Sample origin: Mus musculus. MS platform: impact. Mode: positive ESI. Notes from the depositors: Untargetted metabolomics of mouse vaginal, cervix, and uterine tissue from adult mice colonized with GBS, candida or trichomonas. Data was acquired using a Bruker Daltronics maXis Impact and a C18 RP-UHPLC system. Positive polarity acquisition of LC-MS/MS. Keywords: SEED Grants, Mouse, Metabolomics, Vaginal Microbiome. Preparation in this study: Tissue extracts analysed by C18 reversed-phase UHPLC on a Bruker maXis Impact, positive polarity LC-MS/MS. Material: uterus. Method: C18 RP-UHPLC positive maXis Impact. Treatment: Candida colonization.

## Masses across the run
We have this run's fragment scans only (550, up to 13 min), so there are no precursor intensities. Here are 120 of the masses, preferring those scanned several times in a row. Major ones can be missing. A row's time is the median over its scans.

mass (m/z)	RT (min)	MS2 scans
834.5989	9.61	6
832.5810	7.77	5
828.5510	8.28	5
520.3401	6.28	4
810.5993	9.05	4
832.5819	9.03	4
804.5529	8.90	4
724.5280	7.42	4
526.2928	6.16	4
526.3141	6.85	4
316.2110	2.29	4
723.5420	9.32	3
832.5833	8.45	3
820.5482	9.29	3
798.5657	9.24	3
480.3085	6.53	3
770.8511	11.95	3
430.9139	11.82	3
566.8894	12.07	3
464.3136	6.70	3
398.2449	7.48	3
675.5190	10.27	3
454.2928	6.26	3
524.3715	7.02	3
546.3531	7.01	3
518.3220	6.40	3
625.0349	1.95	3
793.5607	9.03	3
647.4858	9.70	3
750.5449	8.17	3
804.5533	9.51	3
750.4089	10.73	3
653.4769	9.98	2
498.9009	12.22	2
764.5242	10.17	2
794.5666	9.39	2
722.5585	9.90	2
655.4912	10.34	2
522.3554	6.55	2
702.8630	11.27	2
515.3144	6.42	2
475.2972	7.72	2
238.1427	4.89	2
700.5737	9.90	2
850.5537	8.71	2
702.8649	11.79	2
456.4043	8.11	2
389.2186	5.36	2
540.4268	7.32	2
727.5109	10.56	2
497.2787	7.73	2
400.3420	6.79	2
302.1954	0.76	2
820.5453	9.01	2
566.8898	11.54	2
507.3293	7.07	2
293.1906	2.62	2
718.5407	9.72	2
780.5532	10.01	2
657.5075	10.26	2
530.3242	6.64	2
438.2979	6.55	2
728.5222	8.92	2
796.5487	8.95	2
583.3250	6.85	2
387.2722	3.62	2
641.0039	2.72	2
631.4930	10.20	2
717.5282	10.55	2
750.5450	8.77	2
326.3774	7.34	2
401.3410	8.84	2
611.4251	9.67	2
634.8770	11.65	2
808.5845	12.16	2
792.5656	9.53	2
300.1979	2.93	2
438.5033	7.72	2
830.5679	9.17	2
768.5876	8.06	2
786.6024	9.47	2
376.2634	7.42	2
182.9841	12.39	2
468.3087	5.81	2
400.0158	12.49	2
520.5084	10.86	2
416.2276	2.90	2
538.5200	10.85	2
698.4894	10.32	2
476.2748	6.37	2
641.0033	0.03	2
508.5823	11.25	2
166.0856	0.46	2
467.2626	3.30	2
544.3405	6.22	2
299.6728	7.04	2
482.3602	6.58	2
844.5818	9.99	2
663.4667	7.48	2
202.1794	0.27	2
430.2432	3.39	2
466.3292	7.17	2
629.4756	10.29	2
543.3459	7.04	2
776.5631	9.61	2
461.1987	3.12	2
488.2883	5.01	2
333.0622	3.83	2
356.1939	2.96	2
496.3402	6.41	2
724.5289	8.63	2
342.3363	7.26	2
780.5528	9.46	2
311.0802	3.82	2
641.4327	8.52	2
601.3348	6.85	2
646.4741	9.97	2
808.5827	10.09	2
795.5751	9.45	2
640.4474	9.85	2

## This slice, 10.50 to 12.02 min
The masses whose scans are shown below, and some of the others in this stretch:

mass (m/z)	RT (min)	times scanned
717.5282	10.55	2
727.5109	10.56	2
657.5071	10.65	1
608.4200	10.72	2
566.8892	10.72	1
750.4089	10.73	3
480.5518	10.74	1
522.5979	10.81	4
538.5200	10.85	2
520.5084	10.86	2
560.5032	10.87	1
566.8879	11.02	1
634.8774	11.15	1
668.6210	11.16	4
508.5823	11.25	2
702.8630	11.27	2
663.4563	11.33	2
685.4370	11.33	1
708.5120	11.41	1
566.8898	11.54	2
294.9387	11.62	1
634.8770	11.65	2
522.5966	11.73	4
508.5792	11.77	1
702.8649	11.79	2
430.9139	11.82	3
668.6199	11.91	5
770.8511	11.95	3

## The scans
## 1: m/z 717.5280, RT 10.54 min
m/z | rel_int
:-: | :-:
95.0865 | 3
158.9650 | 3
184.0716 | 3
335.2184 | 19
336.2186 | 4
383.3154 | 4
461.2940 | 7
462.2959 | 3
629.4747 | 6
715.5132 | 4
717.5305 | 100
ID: C41H74NaO8+; most likely C41H74O8 as [M+Na]+. No structure assigned. This scan alone may not settle the call. (p = 0.71).
Peak formulas, by exact mass: 95.0865 = C7H11+; 335.2184 = C18H32NaO4+; 462.2959 = C25H43NaO6+•; 717.5305 = precursor

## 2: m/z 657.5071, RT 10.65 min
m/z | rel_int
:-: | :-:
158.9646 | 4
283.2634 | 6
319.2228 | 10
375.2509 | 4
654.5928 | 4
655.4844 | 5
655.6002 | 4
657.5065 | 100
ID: Tentative composition C39H70NaO6+.
Peak formulas, by exact mass: 283.2634 = C18H35O2+; 319.2228 = C18H32NaO3+; 657.5065 = precursor

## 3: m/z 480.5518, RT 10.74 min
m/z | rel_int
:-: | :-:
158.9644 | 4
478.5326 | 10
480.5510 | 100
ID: Ion formula C33H70N+; adduct and structure open.

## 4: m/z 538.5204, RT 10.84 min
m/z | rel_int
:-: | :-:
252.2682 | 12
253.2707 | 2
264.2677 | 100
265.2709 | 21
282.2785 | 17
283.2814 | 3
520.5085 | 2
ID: Fragments are those of a ceramide. Mass fits Cer 18:1;O2/16:0, C34H67NO3, as [M+H]+. Double-bond positions are not determined.
Peak formulas, by exact mass: 252.2682 = C17H34N+; 264.2677 = C18H34N+; 282.2785 = C18H36NO+

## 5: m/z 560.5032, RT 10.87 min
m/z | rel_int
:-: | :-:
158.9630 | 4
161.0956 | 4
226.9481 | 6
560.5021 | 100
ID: Elutes with scan 4, and together they fit one molecule, C34H67NO3, as [M+H]+ there and [M+Na]+ here. Without that clue: Tentative composition C36H66NO3+. This scan alone may not settle the call.

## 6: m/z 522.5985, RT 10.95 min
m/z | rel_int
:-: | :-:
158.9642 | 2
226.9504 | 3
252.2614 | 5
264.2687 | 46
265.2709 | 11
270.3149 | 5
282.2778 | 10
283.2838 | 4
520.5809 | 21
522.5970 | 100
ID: C36H76N+; most likely C36H75N as [M+H]+. No structure assigned.

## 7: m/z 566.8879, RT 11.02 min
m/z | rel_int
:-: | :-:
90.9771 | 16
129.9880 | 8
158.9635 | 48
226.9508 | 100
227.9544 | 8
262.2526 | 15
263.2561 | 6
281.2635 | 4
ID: Reads as salt cluster ion. (p = 0.80)

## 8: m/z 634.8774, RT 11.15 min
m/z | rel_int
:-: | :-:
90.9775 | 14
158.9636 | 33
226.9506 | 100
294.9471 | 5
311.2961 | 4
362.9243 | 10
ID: Reads as salt cluster ion. (p = 0.80)

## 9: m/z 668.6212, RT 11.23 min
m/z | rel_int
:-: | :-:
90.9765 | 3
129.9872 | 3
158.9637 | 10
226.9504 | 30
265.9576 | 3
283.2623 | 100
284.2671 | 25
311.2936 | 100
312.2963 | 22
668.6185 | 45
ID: Tentative composition C41H82NO5+.
Peak formulas, by exact mass: 283.2623 = C18H35O2+; 311.2936 = C20H39O2+; 668.6185 = precursor

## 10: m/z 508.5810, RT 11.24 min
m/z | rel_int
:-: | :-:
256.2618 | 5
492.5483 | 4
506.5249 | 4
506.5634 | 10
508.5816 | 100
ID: Tentative composition C35H74N+. This scan alone may not settle the call.

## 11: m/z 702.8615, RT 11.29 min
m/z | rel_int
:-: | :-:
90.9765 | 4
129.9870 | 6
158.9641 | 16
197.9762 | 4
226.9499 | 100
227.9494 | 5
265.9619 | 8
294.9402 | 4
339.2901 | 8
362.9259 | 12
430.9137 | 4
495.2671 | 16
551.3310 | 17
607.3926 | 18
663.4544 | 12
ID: Reads as salt cluster ion. (p = 0.82)

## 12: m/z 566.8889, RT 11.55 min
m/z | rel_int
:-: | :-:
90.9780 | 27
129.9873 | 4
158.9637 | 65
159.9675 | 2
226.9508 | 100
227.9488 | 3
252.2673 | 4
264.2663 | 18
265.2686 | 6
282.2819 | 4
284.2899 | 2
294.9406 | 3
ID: Reads as salt cluster ion. (p = 0.80)

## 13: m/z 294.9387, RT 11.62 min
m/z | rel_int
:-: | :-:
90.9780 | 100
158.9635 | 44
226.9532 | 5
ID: Reads as salt cluster ion. (p = 0.80)

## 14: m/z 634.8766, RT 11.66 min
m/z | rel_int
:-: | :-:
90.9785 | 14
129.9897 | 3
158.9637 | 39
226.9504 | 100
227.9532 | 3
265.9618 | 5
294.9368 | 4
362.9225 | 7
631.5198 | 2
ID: Reads as salt cluster ion. (p = 0.80)

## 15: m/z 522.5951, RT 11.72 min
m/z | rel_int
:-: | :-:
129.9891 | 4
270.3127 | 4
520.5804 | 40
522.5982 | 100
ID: Ion formula C36H76N+; adduct and structure open.

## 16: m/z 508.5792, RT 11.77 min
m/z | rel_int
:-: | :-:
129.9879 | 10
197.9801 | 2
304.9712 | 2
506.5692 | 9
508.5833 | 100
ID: Reads as inorganic or metal-containing ion. (p = 0.80)

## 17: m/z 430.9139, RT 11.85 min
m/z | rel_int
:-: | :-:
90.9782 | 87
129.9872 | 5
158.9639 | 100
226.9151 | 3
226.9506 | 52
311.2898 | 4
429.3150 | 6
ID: Reads as salt cluster ion. (p = 0.84)

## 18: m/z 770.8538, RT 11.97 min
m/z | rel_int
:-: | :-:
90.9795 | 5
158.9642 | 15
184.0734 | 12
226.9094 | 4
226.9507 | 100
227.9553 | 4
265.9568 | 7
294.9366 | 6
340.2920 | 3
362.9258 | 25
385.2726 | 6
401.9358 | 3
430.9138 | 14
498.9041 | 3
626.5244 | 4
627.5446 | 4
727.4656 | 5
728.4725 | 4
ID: Reads as salt cluster ion. This scan alone may not settle the call. (p = 0.82)

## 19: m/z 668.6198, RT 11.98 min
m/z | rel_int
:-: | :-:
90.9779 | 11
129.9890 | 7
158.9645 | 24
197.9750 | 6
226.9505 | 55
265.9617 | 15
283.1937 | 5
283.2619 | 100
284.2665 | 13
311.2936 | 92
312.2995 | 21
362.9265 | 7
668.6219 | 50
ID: Tentative composition C41H82NO5+.
Peak formulas, by exact mass: 283.2619 = C18H35O2+; 311.2936 = C20H39O2+; 668.6219 = precursor

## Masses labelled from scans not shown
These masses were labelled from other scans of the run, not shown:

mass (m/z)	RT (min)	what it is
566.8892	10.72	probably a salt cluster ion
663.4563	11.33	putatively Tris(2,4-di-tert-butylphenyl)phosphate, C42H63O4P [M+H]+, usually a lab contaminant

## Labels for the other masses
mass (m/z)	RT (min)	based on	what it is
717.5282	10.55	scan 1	probably C41H74O8 [M+Na]+
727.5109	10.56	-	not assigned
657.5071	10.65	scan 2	tentatively C39H70NaO6+
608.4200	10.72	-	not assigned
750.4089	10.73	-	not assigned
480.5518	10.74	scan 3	probably C33H70N+
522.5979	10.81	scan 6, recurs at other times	probably C36H75N [M+H]+ (perhaps background, or a peak's tail)
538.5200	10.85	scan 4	Cer 18:1;O2/16:0, C34H67NO3 [M+H]+
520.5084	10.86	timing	probably [M+H-H2O]+ of the molecule that gives 538.5200 (Cer 18:1;O2/16:0)
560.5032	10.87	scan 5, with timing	tentatively C36H66NO3+, though it may just be [M+Na]+ of the molecule that gives 538.5200 (Cer 18:1;O2/16:0)
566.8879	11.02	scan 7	probably a salt cluster ion
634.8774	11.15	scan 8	probably a salt cluster ion
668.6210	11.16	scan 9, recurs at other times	tentatively C41H82NO5+ (perhaps background, or a peak's tail)
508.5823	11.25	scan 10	tentatively C35H74N+
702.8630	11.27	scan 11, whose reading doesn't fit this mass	not assigned
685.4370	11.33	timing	probably [M+Na]+ of the molecule that gives 663.4563 (putatively Tris(2,4-di-tert-butylphenyl)phosphate), usually a lab contaminant
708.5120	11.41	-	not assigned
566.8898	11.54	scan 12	probably a salt cluster ion
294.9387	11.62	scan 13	probably a salt cluster ion
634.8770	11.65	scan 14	probably a salt cluster ion
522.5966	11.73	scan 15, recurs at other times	probably C36H76N+ (perhaps background, or a peak's tail)
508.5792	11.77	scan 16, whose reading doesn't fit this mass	not assigned
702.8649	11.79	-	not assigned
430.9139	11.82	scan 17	probably a salt cluster ion
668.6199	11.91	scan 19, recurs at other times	tentatively C41H82NO5+ (perhaps background, or a peak's tail)
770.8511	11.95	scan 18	probably a salt cluster ion

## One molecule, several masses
- At 10.85 min, 2 masses probably come from one molecule, Cer 18:1;O2/16:0 (C34H67NO3): 538.5200 [M+H]+ and 520.5084 [M+H-H2O]+.
- At 11.33 min, 2 masses probably come from one molecule, putatively Tris(2,4-di-tert-butylphenyl)phosphate (C42H63O4P), usually a lab contaminant: 663.4563 [M+H]+ and 685.4370 [M+Na]+.